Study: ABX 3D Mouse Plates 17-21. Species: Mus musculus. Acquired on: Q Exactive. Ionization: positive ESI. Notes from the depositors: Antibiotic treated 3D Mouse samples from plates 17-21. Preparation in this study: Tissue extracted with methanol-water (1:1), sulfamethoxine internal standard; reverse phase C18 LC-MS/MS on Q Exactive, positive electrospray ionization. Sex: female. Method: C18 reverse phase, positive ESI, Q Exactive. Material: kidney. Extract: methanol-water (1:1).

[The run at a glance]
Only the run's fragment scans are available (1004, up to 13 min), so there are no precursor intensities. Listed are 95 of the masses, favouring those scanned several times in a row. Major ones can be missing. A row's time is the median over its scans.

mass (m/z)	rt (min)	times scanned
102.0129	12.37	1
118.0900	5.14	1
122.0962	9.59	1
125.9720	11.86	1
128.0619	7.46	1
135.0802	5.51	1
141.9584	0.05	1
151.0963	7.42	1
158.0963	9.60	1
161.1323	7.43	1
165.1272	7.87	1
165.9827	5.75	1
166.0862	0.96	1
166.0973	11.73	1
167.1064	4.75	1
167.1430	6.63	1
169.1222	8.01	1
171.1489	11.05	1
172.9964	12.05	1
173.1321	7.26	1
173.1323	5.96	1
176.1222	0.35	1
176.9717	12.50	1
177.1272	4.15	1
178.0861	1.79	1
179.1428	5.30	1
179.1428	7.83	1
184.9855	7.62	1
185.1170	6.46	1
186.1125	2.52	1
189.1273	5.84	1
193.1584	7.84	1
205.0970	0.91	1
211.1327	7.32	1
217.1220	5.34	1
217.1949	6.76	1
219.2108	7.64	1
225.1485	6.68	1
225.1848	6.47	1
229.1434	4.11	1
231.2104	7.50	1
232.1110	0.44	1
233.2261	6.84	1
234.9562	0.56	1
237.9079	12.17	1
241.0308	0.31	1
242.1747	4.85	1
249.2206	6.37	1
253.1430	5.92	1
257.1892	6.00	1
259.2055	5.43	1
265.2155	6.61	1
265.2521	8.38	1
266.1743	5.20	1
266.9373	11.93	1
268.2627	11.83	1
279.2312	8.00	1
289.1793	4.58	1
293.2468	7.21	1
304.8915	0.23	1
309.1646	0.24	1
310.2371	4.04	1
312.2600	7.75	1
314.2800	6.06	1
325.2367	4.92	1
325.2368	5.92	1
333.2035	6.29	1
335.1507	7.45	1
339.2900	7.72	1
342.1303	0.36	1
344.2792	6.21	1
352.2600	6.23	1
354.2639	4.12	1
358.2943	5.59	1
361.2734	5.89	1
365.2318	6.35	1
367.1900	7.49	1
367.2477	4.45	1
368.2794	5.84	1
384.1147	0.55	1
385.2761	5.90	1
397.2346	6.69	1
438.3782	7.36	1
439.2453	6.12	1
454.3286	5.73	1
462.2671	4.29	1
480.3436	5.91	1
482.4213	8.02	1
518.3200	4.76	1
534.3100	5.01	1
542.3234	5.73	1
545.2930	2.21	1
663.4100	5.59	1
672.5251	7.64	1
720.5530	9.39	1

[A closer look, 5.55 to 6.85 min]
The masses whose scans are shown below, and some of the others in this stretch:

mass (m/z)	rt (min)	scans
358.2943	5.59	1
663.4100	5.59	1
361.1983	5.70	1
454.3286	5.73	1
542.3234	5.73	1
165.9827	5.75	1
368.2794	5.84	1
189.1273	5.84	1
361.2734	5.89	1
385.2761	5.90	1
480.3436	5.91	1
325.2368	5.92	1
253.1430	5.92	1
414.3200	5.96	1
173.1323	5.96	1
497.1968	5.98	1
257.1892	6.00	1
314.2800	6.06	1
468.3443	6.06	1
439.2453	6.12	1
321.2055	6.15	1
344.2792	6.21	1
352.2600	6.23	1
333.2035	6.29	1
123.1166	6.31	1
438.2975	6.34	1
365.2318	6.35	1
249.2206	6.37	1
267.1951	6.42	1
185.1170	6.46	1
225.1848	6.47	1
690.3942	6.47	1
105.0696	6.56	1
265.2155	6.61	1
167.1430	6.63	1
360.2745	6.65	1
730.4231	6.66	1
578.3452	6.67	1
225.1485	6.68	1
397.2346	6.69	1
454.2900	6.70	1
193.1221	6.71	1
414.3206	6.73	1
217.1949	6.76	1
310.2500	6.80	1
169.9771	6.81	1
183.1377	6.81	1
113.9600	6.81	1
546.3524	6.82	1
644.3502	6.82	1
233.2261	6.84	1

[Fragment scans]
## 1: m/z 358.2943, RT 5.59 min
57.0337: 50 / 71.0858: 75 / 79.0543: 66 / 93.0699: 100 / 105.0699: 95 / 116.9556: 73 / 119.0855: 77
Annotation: The ion is best explained as C20H40NO4+.
Peak assignments: 119.0855 C9H11+ | 105.0699 C8H9+ | 93.0699 C7H9+ | 79.0543 C6H7+ | 71.0858 C5H11+ | 57.0337 C3H5O+

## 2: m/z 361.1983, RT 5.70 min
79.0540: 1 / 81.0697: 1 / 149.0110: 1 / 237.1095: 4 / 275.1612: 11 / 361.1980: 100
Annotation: C19H30NaO5+; most likely C19H30O5 as [M+Na]+. No structure assigned. (p = 0.95).
Peak assignments: 361.1980 precursor | 275.1612 C15H24NaO3+ | 237.1095 C11H18NaO4+ | 81.0697 C6H9+ | 79.0540 C6H7+

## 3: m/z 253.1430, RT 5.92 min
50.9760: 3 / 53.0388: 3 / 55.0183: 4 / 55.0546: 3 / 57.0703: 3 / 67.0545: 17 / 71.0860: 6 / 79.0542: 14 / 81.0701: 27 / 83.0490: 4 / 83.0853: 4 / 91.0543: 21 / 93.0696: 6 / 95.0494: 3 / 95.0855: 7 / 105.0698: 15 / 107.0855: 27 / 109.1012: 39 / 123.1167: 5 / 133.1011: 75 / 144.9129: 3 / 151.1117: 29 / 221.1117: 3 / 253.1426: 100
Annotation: The ion is C14H21O4+. (p = 0.99).
Peak assignments: 253.1426 precursor | 151.1117 C10H15O+ | 133.1011 C10H13+ | 123.1167 C9H15+ | 109.1012 C8H13+ | 107.0855 C8H11+ | 105.0698 C8H9+ | 95.0855 C7H11+ | 95.0494 C6H7O+ | 93.0696 C7H9+ | 91.0543 C7H7+ | 83.0853 C6H11+ | 83.0490 C5H7O+ | 81.0701 C6H9+ | 79.0542 C6H7+ | 71.0860 C5H11+ | 67.0545 C5H7+ | 57.0703 C4H9+ | 55.0183 C3H3O+

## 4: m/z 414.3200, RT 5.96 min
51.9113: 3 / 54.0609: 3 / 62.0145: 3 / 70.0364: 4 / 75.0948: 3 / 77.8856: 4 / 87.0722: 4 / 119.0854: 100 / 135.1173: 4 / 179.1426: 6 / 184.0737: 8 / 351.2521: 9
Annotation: Best ion formula, uncertain: C23H44NO5+. (p = 0.65).
Peak assignments: 351.2521 C21H35O4+ | 179.1426 C12H19O+ | 135.1173 C10H15+ | 119.0854 C9H11+

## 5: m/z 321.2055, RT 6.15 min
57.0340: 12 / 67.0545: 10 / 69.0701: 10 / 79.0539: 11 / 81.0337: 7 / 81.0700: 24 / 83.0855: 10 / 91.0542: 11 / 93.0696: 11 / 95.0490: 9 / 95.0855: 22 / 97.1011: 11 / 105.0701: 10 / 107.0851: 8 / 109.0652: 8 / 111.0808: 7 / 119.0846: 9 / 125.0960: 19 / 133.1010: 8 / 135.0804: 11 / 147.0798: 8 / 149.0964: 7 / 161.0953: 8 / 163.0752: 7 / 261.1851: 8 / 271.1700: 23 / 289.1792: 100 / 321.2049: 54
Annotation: C19H29O4+; most likely C19H28O4 as [M+H]+. No structure assigned. (p = 0.77).
Possible structures for C19H28O4 [M+H]+ (probability): 0.17 CCC1=C(C=CC(=O)CCCCCCCC(=O)OC)CCC1=O | 0.83 something else
Peak assignments: 321.2049 precursor | 289.1792 C18H25O3+ | 261.1851 C17H25O2+ | 163.0752 C10H11O2+ | 161.0953 C11H13O+ | 149.0964 C10H13O+ | 147.0798 C10H11O+ | 135.0804 C9H11O+ | 133.1010 C10H13+ | 125.0960 C8H13O+ | 119.0846 C9H11+ | 111.0808 C7H11O+ | 109.0652 C7H9O+ | 107.0851 C8H11+ | 105.0701 C8H9+ | 97.1011 C7H13+ | 95.0855 C7H11+ | 95.0490 C6H7O+ | 93.0696 C7H9+ | 91.0542 C7H7+ | 83.0855 C6H11+ | 81.0700 C6H9+ | 81.0337 C5H5O+ | 79.0539 C6H7+ | 69.0701 C5H9+ | 67.0545 C5H7+ | 57.0340 C3H5O+

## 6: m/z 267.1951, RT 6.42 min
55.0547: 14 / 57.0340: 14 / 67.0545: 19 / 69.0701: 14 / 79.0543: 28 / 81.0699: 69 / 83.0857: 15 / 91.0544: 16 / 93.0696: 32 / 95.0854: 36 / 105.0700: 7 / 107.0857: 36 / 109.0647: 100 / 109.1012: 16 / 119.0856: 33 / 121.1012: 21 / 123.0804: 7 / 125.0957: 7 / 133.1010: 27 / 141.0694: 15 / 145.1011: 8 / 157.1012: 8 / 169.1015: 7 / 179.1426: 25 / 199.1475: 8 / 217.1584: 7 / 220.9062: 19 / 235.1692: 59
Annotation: The ion is C16H27O3+. (p = 0.99).
Peak assignments: 235.1692 C15H23O2+ | 217.1584 C15H21O+ | 199.1475 C15H19+ | 179.1426 C12H19O+ | 169.1015 C13H13+ | 145.1011 C11H13+ | 141.0694 C11H9+ | 133.1010 C10H13+ | 125.0957 C8H13O+ | 123.0804 C8H11O+ | 121.1012 C9H13+ | 119.0856 C9H11+ | 109.1012 C8H13+ | 109.0647 C7H9O+ | 107.0857 C8H11+ | 105.0700 C8H9+ | 95.0854 C7H11+ | 93.0696 C7H9+ | 91.0544 C7H7+ | 83.0857 C6H11+ | 81.0699 C6H9+ | 79.0543 C6H7+ | 69.0701 C5H9+ | 67.0545 C5H7+ | 57.0340 C3H5O+ | 55.0547 C4H7+

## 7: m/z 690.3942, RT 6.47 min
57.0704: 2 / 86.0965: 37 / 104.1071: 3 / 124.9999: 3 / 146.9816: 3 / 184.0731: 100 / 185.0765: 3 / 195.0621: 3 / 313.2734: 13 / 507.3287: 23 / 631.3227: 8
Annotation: The ion is C32H62NNaO11P+. (p = 0.97).
Peak assignments: 631.3227 C29H53NaO11P+ | 507.3287 C27H48NaO7+ | 313.2734 C19H37O3+ | 86.0965 C5H12N+

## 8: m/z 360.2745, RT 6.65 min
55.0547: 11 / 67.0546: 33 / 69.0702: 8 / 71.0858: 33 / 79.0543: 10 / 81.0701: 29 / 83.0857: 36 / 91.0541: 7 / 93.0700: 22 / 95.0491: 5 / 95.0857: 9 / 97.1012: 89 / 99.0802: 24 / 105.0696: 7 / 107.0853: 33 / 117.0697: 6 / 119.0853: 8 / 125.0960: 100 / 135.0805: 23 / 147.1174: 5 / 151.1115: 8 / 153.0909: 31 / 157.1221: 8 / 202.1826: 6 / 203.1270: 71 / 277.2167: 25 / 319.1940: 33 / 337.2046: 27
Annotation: C19H38NO5+; most likely C19H34O5 as [M+NH4]+. No structure assigned. (p = 0.88).
Possible structures for C19H34O5 [M+NH4]+ (probability): 0.08 10-nonanoyloxy-10-oxodecanoic acid, CCCCCCCCC(=O)OC(=O)CCCCCCCCC(=O)O | 0.04 9-decanoyloxy-9-oxononanoic acid, CCCCCCCCCC(=O)OC(=O)CCCCCCCC(=O)O | 0.88 something else
Peak assignments: 277.2167 C18H29O2+ | 203.1270 C10H19O4+ | 157.1221 C9H17O2+ | 153.0909 C9H13O2+ | 151.1115 C10H15O+ | 147.1174 C11H15+ | 135.0805 C9H11O+ | 125.0960 C8H13O+ | 119.0853 C9H11+ | 117.0697 C9H9+ | 107.0853 C8H11+ | 105.0696 C8H9+ | 99.0802 C6H11O+ | 97.1012 C7H13+ | 95.0857 C7H11+ | 95.0491 C6H7O+ | 93.0700 C7H9+ | 91.0541 C7H7+ | 83.0857 C6H11+ | 81.0701 C6H9+ | 79.0543 C6H7+ | 71.0858 C5H11+ | 69.0702 C5H9+ | 67.0546 C5H7+ | 55.0547 C4H7+

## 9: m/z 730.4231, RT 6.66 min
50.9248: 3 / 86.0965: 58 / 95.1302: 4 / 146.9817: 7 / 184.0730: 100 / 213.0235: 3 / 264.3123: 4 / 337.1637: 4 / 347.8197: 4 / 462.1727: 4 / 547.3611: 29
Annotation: Best ion formula, uncertain: C35H66NNaO11P+. (p = 0.89). Likely class: Glycerophospholipids.
Peak assignments: 337.1637 C18H25O6+ | 146.9817 C2H5NaO4P+ | 86.0965 C5H12N+

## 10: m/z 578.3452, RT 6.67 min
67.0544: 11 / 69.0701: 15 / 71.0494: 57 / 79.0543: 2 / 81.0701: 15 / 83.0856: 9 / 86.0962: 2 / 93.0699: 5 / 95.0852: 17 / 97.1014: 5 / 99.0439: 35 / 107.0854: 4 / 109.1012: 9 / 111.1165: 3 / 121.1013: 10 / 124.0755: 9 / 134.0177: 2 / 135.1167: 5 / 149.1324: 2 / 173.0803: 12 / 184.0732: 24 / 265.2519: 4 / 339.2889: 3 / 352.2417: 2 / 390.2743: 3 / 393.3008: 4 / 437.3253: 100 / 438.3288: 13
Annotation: The ion is C28H53NO9P+. (p = 0.99).
Peak assignments: 437.3253 C26H45O5+ | 393.3008 C24H41O4+ | 184.0732 C5H15NO4P+ | 173.0803 C8H13O4+ | 135.1167 C10H15+ | 124.0755 C7H10NO+ | 121.1013 C9H13+ | 109.1012 C8H13+ | 107.0854 C8H11+ | 99.0439 C5H7O2+ | 97.1014 C7H13+ | 95.0852 C7H11+ | 93.0699 C7H9+ | 83.0856 C6H11+ | 81.0701 C6H9+ | 71.0494 C4H7O+ | 69.0701 C5H9+ | 67.0544 C5H7+

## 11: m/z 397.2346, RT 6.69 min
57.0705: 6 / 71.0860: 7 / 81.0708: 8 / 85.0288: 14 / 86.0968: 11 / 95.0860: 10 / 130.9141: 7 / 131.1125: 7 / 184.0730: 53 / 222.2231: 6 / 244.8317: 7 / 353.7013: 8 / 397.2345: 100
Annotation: By mass alone: 95.0860 C7H11+, 86.0968 C5H12N+, 85.0288 C4H5O2+, 71.0860 C5H11+. Formula: undetermined. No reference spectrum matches.

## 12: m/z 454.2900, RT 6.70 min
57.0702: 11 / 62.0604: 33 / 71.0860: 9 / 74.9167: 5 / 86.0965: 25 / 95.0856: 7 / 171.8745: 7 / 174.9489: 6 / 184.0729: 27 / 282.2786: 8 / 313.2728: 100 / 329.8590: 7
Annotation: The ion is C21H45NO7P+. (p = 1.00). Likely class: Glycerophospholipids.
Peak assignments: 313.2728 C19H37O3+ | 282.2786 C18H36NO+ | 184.0729 C5H15NO4P+ | 95.0856 C7H11+ | 86.0965 C5H12N+ | 71.0860 C5H11+ | 62.0604 C2H8NO+ | 57.0702 C4H9+

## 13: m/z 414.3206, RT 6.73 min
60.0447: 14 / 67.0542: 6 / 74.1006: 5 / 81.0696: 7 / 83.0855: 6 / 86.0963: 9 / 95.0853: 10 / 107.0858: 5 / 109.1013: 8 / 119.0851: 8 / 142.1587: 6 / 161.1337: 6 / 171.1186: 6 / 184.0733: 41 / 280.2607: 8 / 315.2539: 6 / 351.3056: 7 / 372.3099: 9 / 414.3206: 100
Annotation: Losses from the precursor: C2H2O to 372.3099. By mass alone: 142.1587 C9H20N+, 119.0851 C9H11+, 109.1013 C8H13+, 107.0858 C8H11+, 95.0853 C7H11+, 86.0963 C5H12N+, 83.0855 C6H11+, 81.0696 C6H9+, 67.0542 C5H7+, 60.0447 C2H6NO+. Formula: undetermined. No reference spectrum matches.

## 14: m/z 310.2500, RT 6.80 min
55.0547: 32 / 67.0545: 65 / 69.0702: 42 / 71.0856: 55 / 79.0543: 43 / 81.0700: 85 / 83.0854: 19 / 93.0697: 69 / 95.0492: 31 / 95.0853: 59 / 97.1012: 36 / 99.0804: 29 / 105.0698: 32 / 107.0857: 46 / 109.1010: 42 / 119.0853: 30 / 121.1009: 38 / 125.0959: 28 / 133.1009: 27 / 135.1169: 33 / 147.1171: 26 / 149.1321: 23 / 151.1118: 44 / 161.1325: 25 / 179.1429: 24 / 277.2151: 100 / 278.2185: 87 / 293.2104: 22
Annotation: By mass alone: 161.1325 C12H17+, 151.1118 C10H15O+, 149.1321 C11H17+, 147.1171 C11H15+, 135.1169 C10H15+, 133.1009 C10H13+, 125.0959 C8H13O+, 121.1009 C9H13+, 119.0853 C9H11+, 109.1010 C8H13+, 107.0857 C8H11+, 105.0698 C8H9+, 99.0804 C6H11O+, 97.1012 C7H13+, 95.0853 C7H11+, 95.0492 C6H7O+, 93.0697 C7H9+, 83.0854 C6H11+, 81.0700 C6H9+, 79.0543 C6H7+, 71.0856 C5H11+, 69.0702 C5H9+, 67.0545 C5H7+, 55.0547 C4H7+. Formula: undetermined. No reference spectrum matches.

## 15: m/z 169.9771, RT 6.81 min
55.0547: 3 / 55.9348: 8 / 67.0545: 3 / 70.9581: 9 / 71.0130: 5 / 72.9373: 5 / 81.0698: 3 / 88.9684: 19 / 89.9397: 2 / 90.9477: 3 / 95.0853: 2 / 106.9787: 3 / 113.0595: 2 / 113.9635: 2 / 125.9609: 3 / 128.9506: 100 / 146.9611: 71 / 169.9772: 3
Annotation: Likely inorganic or metal-containing ion. (p = 0.80)

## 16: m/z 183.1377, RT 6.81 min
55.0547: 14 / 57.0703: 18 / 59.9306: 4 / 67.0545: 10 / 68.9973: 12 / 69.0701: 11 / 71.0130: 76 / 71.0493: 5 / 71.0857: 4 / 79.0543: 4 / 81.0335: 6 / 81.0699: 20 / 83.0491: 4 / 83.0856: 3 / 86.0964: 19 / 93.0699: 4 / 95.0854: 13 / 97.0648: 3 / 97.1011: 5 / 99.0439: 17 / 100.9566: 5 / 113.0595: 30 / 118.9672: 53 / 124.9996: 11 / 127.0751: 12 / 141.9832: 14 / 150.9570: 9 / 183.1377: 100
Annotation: Losses from the precursor: C4H8 to 127.0751. By mass alone: 127.0751 C7H11O2+, 113.0595 C6H9O2+, 99.0439 C5H7O2+, 97.1011 C7H13+, 95.0854 C7H11+, 93.0699 C7H9+, 81.0699 C6H9+, 81.0335 C5H5O+, 71.0857 C5H11+, 71.0493 C4H7O+, 71.0130 C3H3O2+, 69.0701 C5H9+, 67.0545 C5H7+, 57.0703 C4H9+, 55.0547 C4H7+. Formula: undetermined. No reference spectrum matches.

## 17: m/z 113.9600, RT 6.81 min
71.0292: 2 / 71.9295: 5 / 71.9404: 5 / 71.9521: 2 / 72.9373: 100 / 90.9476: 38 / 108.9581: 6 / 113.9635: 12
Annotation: Likely inorganic or metal-containing ion. (p = 0.80)

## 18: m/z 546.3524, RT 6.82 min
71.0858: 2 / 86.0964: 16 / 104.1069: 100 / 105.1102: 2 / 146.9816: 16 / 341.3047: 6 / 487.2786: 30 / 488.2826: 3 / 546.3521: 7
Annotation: C26H54NNaO7P+; most likely C26H54NO7P as [M+Na]+. No structure assigned. (p = 0.99). Likely class: Glycerophospholipids.
Peak assignments: 546.3521 precursor | 487.2786 C23H45NaO7P+ | 341.3047 C21H41O3+ | 146.9816 C2H5NaO4P+ | 104.1069 C5H14NO+ | 86.0964 C5H12N+

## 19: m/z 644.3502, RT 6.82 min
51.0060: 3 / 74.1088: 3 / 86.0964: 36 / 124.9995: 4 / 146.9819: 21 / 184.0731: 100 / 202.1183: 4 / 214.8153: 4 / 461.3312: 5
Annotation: Best ion formula, uncertain: C30H56NNaO10P+. A better scan would help confirm this. (p = 0.68).
Peak assignments: 146.9819 C2H5NaO4P+ | 86.0964 C5H12N+

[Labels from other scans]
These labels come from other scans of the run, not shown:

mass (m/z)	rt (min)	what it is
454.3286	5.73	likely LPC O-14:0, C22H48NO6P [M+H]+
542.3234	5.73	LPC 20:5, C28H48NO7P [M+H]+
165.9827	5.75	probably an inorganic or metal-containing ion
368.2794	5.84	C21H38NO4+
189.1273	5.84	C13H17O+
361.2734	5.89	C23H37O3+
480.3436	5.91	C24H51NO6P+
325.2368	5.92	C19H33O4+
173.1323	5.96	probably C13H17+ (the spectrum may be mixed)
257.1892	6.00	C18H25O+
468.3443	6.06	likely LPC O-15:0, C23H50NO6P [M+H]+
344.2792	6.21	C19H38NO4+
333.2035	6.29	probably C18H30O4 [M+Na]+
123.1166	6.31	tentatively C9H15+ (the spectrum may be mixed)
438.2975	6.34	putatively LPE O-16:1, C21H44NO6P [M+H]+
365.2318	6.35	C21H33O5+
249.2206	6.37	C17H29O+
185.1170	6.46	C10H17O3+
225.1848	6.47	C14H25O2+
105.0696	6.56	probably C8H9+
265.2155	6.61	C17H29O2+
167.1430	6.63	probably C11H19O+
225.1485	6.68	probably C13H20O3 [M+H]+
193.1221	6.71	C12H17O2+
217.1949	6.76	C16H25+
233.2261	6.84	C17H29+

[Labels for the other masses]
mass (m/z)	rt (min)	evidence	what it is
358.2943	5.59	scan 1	C20H40NO4+
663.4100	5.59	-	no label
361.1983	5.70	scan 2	probably C19H30O5 [M+Na]+
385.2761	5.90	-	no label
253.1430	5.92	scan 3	C14H21O4+
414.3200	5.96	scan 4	tentatively C23H44NO5+
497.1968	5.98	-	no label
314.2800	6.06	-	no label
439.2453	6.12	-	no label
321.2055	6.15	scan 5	probably C19H28O4 [M+H]+
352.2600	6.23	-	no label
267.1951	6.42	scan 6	C16H27O3+
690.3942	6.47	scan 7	C32H62NNaO11P+
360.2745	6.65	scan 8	probably C19H34O5 [M+NH4]+
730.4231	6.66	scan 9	tentatively C35H66NNaO11P+
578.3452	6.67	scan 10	C28H53NO9P+
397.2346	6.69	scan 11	no label
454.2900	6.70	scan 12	C21H45NO7P+
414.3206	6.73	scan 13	no label
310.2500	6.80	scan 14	no label
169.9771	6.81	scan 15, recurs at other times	probably an inorganic or metal-containing ion (perhaps background, or a peak's tail)
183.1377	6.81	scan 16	no label
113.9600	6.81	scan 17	probably an inorganic or metal-containing ion
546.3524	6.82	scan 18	probably C26H54NO7P [M+Na]+
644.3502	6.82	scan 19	tentatively C30H56NNaO10P+